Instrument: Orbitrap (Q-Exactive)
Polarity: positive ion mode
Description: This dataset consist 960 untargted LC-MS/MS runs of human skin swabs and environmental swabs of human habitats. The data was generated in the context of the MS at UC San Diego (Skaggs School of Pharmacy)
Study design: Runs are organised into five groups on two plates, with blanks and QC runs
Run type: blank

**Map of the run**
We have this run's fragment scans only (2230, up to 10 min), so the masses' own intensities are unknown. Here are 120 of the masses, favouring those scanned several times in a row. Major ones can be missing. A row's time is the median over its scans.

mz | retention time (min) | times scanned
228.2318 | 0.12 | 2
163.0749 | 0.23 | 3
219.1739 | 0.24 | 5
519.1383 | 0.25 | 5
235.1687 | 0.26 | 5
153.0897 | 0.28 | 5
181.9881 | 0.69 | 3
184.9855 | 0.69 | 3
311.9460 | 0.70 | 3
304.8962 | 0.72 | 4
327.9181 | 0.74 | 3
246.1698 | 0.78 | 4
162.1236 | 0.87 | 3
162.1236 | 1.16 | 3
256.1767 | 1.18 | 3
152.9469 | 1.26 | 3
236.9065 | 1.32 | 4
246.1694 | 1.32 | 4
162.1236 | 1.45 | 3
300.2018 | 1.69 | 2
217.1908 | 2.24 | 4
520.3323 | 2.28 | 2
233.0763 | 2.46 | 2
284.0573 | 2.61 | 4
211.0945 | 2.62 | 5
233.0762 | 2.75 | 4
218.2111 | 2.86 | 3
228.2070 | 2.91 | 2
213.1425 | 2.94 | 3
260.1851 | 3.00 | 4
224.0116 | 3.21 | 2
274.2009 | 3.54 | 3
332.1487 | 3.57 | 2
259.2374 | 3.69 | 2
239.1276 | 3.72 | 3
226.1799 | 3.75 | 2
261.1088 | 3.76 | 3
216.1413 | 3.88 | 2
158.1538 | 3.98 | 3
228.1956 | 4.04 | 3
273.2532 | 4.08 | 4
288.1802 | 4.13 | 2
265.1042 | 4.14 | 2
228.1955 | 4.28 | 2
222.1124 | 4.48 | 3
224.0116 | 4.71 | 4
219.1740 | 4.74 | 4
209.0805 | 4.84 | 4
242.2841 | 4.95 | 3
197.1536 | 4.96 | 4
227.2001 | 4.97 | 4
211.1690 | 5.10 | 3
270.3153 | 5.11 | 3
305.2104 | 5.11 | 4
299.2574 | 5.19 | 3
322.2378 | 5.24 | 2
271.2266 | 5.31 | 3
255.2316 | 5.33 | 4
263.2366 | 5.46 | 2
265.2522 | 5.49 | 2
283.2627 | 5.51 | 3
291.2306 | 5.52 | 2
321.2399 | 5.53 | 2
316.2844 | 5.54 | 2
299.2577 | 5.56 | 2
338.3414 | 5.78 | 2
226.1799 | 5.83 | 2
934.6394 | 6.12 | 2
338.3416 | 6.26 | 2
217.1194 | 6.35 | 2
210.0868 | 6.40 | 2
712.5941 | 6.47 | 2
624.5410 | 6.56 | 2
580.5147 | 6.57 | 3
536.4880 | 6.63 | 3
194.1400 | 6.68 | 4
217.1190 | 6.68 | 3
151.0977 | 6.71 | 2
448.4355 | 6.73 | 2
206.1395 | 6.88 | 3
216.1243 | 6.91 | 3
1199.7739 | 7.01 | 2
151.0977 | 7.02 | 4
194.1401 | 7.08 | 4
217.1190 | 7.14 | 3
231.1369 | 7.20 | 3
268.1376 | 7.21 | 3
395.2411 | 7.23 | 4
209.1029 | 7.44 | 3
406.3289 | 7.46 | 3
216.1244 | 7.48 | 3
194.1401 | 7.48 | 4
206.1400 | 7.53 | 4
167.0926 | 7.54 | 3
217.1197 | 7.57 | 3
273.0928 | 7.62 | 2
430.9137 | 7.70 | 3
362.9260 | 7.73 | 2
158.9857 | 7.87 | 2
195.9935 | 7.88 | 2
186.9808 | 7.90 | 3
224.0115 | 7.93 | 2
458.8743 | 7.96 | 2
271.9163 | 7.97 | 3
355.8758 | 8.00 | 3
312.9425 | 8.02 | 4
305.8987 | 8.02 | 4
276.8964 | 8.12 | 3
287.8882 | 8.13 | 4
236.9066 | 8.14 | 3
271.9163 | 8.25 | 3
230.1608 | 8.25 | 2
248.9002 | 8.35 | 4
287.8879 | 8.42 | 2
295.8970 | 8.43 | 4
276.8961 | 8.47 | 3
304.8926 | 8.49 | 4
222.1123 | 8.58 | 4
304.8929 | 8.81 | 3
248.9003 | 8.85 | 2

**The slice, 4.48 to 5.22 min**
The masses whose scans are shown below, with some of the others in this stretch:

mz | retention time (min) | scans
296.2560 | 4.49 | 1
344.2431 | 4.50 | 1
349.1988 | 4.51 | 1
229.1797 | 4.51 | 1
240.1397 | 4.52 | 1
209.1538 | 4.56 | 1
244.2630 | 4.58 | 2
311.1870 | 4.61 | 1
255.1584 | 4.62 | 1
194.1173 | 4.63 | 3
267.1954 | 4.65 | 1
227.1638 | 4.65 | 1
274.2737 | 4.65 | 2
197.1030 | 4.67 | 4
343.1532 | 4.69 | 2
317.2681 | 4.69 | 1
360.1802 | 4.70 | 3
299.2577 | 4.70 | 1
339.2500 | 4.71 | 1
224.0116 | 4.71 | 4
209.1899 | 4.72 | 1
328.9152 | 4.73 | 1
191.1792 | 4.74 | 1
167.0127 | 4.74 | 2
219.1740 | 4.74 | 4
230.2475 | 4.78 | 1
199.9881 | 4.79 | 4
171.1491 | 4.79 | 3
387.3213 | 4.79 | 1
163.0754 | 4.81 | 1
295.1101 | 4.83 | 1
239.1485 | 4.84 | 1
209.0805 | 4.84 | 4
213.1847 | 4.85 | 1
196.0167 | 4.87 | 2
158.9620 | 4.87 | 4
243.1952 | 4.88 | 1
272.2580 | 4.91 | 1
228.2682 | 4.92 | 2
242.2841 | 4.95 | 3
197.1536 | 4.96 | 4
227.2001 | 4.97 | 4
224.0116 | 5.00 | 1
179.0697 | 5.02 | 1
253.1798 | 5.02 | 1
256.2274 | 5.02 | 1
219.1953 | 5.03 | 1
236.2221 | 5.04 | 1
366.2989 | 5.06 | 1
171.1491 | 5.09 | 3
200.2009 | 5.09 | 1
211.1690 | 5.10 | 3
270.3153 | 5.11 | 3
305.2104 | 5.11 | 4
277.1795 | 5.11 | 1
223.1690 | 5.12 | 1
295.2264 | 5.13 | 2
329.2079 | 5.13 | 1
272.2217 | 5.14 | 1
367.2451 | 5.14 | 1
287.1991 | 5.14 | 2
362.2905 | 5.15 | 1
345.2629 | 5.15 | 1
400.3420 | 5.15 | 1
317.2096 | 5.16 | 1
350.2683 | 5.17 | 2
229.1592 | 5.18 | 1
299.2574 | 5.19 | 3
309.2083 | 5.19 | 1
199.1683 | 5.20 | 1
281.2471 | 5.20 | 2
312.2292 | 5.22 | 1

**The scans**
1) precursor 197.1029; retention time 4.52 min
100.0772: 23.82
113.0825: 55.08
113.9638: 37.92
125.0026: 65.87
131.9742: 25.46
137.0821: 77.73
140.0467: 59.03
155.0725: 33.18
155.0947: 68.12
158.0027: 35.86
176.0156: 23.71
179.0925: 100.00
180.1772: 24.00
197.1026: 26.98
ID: Composition C8H13N4O2+; not identified further. A better scan would help confirm this.

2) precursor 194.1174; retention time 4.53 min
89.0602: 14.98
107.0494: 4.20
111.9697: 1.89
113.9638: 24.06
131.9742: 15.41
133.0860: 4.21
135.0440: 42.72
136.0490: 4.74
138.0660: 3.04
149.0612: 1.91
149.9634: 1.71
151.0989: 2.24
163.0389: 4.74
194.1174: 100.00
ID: Composition C11H16NO2+; not identified further. (p = 0.99).
Peak assignments: 194.1174 C11H16NO2+ (precursor); 135.0440 C8H7O2+; 107.0494 C7H7O+

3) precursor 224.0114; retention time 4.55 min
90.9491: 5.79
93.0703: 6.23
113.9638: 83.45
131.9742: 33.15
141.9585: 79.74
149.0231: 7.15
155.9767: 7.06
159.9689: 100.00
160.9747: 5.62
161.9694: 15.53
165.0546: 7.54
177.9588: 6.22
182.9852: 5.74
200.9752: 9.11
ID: Reads as inorganic or metal-containing ion. (p = 0.80)

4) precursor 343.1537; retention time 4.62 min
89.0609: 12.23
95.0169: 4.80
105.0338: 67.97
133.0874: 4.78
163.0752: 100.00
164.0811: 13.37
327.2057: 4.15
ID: Best ion formula, uncertain: C20H23O5+. Possibly formed in the source. (p = 0.86).
Peak assignments: 163.0752 C10H11O2+; 105.0338 C7H5O+

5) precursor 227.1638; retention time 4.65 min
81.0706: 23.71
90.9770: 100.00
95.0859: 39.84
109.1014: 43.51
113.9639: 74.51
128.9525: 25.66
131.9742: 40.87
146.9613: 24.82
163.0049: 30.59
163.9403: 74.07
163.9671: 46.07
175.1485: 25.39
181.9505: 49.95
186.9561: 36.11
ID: Best ion formula, uncertain: C13H23O3+. Much of the strong signal is not assigned to this ion.

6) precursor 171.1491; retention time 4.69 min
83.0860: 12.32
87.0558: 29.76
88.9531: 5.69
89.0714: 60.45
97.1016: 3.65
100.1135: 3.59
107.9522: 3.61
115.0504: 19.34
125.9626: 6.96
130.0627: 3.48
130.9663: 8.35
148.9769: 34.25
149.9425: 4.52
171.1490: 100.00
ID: Likely formula C9H18N2O ([M+H]+, ion C9H19N2O+). (p = 0.91).
Peak assignments: 171.1490 C9H19N2O+ (precursor); 97.1016 C7H13+; 89.0714 C3H9N2O+; 87.0558 C3H7N2O+; 83.0860 C6H11+
Possible structures for C9H18N2O [M+H]+ (probability): 0.13 1-Cyclohexyl-3-ethylurea, CCNC(=O)NC1CCCCC1; 0.87 none of these

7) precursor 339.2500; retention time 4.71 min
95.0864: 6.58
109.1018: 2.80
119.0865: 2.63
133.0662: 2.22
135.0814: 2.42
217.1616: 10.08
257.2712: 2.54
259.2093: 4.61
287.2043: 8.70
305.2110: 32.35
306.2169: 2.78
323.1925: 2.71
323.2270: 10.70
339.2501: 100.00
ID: Composition C18H36NaO4+; not identified further. A better scan would help confirm this.

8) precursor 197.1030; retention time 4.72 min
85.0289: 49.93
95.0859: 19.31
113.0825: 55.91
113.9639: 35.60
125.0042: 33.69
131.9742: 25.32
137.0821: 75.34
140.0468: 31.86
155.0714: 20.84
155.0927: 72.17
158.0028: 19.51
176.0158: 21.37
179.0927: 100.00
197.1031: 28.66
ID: Likely formula C8H12N4O2 ([M+H]+, ion C8H13N4O2+). (p = 0.92).
Peak assignments: 197.1031 C8H13N4O2+ (precursor); 179.0927 C8H11N4O+; 155.0927 C6H11N4O+; 137.0821 C6H9N4+; 113.0825 C4H9N4+; 85.0289 C4H5O2+

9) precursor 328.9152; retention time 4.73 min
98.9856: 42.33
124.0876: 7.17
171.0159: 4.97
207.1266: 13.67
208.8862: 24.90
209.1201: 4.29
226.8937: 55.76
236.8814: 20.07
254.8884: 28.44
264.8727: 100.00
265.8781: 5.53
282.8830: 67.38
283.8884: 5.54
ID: Reads as inorganic or metal-containing ion. (p = 0.80)

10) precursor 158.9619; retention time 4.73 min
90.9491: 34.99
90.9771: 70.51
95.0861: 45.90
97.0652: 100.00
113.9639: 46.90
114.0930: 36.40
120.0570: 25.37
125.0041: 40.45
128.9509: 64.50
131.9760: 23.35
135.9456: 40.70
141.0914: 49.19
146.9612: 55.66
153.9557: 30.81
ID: Reads as salt cluster ion. A better scan would help confirm this. (p = 0.69)

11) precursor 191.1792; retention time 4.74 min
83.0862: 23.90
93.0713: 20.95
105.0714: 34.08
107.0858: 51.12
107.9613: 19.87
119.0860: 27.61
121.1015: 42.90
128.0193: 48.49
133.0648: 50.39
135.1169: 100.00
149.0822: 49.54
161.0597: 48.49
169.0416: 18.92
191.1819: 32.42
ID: Best ion formula, uncertain: C14H23+. A better scan would help confirm this. Much of the strong signal is not assigned to this ion.

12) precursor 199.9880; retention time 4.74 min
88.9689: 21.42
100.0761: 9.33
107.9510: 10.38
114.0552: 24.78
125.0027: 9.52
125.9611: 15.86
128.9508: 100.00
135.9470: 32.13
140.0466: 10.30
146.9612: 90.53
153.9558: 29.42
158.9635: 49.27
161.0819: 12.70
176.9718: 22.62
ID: Reads as inorganic or metal-containing ion. (p = 0.80)

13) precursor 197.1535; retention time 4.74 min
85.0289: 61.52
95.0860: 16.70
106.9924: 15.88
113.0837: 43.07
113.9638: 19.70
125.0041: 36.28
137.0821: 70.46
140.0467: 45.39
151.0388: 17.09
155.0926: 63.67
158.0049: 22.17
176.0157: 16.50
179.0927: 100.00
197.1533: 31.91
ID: Composition C12H21O2+; not identified further. Much of the strong signal is not assigned to this ion.

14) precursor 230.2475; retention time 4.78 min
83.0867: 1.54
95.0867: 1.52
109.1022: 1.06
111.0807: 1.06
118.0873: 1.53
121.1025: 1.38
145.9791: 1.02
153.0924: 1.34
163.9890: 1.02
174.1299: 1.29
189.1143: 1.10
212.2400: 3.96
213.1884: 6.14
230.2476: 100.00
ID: Best ion formula, uncertain: C14H32NO+.

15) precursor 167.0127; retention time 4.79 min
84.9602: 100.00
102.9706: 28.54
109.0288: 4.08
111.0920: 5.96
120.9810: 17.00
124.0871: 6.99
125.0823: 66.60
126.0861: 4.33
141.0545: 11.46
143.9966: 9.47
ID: Probably not a sample metabolite as such: calcium adduct ion, CaC5H7N2O2+. A better scan would help confirm this. (p = 0.87)

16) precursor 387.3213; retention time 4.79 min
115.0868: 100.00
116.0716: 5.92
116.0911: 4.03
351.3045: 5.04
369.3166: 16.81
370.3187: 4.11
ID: Likely formula C21H42N2O4 ([M+H]+, ion C21H43N2O4+). A better scan would help confirm this. (p = 0.75).
Peak assignments: 116.0716 C5H10NO2+; 115.0868 C5H11N2O+

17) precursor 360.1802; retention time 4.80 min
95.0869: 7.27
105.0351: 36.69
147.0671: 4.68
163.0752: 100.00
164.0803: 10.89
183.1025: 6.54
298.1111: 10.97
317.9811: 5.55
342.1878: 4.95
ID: Composition C20H26NO5+; not identified further. This ion alone may not settle the call. (p = 0.96).
Peak assignments: 183.1025 C10H15O3+; 163.0752 C10H11O2+

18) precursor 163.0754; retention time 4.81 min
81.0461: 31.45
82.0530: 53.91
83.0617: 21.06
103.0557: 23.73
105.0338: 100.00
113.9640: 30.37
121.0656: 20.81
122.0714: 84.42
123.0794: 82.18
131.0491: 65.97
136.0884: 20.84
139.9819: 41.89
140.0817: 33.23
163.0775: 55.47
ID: Neutral losses: CH4O to 131.0491, C2H2O to 121.0656, C2H4O2 to 103.0557. Low-mass fragments fit 131.0491 C9H7O+, 122.0714 C6H8N3+, 121.0656 C8H9O+.

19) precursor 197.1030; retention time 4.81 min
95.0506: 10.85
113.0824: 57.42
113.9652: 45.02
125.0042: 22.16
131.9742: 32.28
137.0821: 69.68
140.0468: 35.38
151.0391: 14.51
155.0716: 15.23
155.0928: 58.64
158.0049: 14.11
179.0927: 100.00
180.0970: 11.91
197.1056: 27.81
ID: Likely formula C8H12N4O2 ([M+H]+, ion C8H13N4O2+). (p = 0.93).
Peak assignments: 197.1056 C8H13N4O2+ (precursor); 179.0927 C8H11N4O+; 155.0928 C6H11N4O+; 137.0821 C6H9N4+; 113.0824 C4H9N4+

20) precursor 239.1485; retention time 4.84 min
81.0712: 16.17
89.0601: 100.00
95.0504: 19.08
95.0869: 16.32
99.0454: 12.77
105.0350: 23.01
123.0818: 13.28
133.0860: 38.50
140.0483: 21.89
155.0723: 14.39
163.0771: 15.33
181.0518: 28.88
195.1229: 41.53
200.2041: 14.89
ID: Likely formula C10H22O6 ([M+H]+, ion C10H23O6+).

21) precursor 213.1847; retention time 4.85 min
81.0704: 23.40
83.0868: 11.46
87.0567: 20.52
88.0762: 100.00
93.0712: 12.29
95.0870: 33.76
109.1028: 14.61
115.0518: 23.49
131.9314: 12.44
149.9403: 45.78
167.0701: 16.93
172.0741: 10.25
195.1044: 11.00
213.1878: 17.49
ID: Best ion formula, uncertain: C13H25O2+. Much of the strong signal is not assigned to this ion.

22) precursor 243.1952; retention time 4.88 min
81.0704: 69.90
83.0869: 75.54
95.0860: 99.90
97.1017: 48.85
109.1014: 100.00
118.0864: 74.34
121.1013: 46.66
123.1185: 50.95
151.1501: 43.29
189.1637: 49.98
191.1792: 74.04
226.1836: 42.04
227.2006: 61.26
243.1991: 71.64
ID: Neutral losses: 3 H2O to 189.1637. Low-mass fragments fit 109.1014 C8H13+, 97.1017 C7H13+, 95.0860 C7H11+, 81.0704 C6H9+.

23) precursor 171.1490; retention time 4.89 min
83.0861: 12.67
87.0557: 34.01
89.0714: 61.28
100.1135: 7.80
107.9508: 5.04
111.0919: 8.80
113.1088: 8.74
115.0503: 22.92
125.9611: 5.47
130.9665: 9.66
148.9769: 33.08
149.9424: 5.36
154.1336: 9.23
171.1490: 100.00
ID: Likely formula C9H18N2O ([M+H]+, ion C9H19N2O+). (p = 0.89).
Peak assignments: 171.1490 C9H19N2O+ (precursor); 111.0919 C6H11N2+; 89.0714 C3H9N2O+; 87.0557 C3H7N2O+; 83.0861 C6H11+
Possible structures for C9H18N2O [M+H]+ (probability): 0.12 1-Cyclohexyl-3-ethylurea, CCNC(=O)NC1CCCCC1; 0.88 none of these

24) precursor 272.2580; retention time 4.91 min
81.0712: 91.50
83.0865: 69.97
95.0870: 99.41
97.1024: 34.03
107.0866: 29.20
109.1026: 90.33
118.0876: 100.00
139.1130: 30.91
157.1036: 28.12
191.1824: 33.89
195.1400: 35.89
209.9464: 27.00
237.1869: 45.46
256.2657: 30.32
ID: Composition C16H34NO2+; not identified further.

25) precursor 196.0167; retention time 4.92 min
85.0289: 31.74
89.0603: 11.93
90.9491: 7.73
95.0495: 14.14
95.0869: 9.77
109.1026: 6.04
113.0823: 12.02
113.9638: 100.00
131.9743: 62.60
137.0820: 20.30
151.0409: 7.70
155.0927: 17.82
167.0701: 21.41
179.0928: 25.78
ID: Probably not a sample metabolite as such: iron adduct ion, FeC6H10N3O+. (p = 0.55)

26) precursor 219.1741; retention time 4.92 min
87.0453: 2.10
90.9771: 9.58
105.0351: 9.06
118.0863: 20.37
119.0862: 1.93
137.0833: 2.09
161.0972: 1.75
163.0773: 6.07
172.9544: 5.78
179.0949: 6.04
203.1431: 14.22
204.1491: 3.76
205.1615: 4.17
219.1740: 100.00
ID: Likely formula C15H22O ([M+H]+, ion C15H23O+).

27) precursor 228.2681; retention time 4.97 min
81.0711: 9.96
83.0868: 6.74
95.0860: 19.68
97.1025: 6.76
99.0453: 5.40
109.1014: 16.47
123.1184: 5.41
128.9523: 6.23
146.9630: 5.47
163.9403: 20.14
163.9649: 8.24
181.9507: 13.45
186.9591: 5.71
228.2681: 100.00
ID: Composition C15H34N+; not identified further.

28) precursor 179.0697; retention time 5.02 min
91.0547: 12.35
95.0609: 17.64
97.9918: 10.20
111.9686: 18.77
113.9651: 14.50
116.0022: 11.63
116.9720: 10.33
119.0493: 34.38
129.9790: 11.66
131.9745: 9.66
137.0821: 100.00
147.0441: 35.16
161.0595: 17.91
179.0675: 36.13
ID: Best ion formula, uncertain: C10H11O3+.

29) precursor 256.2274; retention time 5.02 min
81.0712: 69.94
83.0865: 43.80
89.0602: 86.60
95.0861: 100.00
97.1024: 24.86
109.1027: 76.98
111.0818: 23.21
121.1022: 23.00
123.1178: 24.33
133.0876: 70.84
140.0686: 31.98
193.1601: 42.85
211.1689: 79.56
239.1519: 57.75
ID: Best ion formula, uncertain: C15H30NO2+. (p = 0.61).
Peak assignments: 211.1689 C13H23O2+; 193.1601 C13H21O+; 123.1178 C9H15+; 121.1022 C9H13+; 97.1024 C7H13+; 95.0861 C7H11+; 83.0865 C6H11+

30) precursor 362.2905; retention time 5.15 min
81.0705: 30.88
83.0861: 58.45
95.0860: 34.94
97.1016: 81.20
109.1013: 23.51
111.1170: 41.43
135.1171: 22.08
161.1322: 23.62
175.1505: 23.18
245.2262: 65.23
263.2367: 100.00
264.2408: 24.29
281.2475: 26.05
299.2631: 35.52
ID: Best ion formula, uncertain: C19H40NO5+. (p = 0.80).
Peak assignments: 281.2475 C18H33O2+; 263.2367 C18H31O+; 245.2262 C18H29+; 161.1322 C12H17+; 135.1171 C10H15+; 111.1170 C8H15+; 109.1013 C8H13+; 97.1016 C7H13+; 95.0860 C7H11+; 83.0861 C6H11+; 81.0705 C6H9+

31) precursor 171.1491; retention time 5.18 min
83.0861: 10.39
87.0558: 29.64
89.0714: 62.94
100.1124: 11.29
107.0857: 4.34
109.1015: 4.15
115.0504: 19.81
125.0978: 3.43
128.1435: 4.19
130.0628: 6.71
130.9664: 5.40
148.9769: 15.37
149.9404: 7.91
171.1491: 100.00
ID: Likely formula C9H18N2O ([M+H]+, ion C9H19N2O+). (p = 0.91).
Peak assignments: 171.1491 C9H19N2O+ (precursor); 128.1435 C8H18N+; 109.1015 C8H13+; 107.0857 C8H11+; 100.1124 C6H14N+; 89.0714 C3H9N2O+; 87.0558 C3H7N2O+; 83.0861 C6H11+
Possible structures for C9H18N2O [M+H]+ (probability): 0.13 1-Cyclohexyl-3-ethylurea, CCNC(=O)NC1CCCCC1; 0.87 none of these

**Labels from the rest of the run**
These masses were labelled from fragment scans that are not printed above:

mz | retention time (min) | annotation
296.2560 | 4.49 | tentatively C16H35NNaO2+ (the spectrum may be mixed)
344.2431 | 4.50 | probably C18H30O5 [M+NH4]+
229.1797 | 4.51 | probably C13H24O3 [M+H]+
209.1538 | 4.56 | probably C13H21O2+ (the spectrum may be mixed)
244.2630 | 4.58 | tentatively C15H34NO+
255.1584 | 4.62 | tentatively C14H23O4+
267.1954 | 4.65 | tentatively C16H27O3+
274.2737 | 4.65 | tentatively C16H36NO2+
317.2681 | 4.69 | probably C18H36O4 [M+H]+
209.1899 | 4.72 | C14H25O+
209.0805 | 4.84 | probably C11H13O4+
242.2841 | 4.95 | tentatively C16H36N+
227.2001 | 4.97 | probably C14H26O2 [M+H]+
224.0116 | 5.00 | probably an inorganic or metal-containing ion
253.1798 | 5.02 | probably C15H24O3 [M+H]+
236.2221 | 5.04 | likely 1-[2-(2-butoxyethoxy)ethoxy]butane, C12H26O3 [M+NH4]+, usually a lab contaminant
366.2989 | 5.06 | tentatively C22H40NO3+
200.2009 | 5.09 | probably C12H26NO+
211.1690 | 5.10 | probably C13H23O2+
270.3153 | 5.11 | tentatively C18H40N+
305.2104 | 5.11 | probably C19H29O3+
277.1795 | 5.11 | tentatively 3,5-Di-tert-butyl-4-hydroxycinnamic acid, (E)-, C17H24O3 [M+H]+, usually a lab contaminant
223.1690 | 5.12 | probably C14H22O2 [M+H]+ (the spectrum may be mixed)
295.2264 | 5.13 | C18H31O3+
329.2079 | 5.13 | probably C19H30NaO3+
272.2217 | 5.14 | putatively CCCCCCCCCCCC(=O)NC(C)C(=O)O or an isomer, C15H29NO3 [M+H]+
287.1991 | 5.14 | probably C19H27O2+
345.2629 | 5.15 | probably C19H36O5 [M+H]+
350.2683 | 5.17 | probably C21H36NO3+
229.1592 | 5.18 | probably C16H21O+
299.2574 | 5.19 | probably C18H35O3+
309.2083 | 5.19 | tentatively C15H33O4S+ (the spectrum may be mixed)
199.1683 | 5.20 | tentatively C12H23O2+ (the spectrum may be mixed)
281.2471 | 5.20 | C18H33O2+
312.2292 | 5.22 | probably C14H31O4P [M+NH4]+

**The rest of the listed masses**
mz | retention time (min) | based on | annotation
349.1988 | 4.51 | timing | probably [M+Na]+ of the molecule that gives 344.2431 (C18H30O5)
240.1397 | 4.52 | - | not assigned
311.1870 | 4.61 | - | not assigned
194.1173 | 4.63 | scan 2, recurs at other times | C11H16NO2+ (perhaps background, or a peak's tail)
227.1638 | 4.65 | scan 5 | tentatively C13H23O3+ (the spectrum may be mixed)
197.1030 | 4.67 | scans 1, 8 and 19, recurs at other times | probably C8H12N4O2 [M+H]+ (perhaps background, or a peak's tail)
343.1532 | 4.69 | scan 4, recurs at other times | tentatively C20H23O5+ (perhaps background, or a peak's tail)
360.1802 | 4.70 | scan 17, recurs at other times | probably C20H26NO5+ (perhaps background, or a peak's tail)
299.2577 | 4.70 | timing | probably [M+H-H2O]+ of the molecule that gives 317.2681 (C18H36O4)
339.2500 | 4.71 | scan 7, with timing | probably [M+Na]+ of the molecule that gives 317.2681 (C18H36O4)
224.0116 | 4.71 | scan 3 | probably an inorganic or metal-containing ion
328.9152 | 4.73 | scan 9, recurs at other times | probably an inorganic or metal-containing ion (perhaps background, or a peak's tail)
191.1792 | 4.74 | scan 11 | tentatively C14H23+ (the spectrum may be mixed)
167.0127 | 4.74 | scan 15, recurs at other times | probably a calcium adduct ion (perhaps background, or a peak's tail)
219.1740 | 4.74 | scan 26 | probably C15H22O [M+H]+
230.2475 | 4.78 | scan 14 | tentatively C14H32NO+
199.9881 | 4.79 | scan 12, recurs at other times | probably an inorganic or metal-containing ion (perhaps background, or a peak's tail)
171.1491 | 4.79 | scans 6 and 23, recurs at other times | probably C9H18N2O [M+H]+ (perhaps background, or a peak's tail)
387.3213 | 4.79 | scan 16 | probably C21H42N2O4 [M+H]+
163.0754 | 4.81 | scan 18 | not assigned
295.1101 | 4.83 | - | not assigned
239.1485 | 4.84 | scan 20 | probably C10H22O6 [M+H]+
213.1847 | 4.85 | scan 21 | tentatively C13H25O2+ (the spectrum may be mixed)
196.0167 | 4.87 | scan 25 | probably an iron adduct ion
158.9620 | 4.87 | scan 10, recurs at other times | probably a salt cluster ion (perhaps background, or a peak's tail)
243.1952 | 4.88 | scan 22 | not assigned
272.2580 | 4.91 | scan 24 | probably C16H34NO2+
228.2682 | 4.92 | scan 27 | probably C15H34N+
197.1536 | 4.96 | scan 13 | probably C12H21O2+ (the spectrum may be mixed)
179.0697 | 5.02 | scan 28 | tentatively C10H11O3+
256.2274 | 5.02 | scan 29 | tentatively C15H30NO2+
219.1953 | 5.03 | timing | probably [M+H]+ of the molecule that gives 236.2221 (likely 1-[2-(2-butoxyethoxy)ethoxy]butane), usually a lab contaminant
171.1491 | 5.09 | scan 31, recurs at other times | probably C9H18N2O [M+H]+ (perhaps background, or a peak's tail)
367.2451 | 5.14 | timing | probably [M+Na]+ of the molecule that gives 345.2629 (C19H36O5)
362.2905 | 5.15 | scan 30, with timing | probably [M+NH4]+ of the molecule that gives 345.2629 (C19H36O5)
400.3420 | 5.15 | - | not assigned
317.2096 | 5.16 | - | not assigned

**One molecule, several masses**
- At 4.50 min, 2 masses probably come from one molecule, C18H30O5: 344.2431 [M+NH4]+ and 349.1988 [M+Na]+.
- At 4.69 min, 3 masses probably come from one molecule, C18H36O4: 317.2681 [M+H]+, 339.2500 [M+Na]+ and 299.2577 [M+H-H2O]+.
- At 5.04 min, 2 masses probably come from one molecule, likely 1-[2-(2-butoxyethoxy)ethoxy]butane (C12H26O3), usually a lab contaminant: 236.2221 [M+NH4]+ and 219.1953 [M+H]+.
- At 5.15 min, 3 masses probably come from one molecule, C19H36O5: 345.2629 [M+H]+, 367.2451 [M+Na]+ and 362.2905 [M+NH4]+.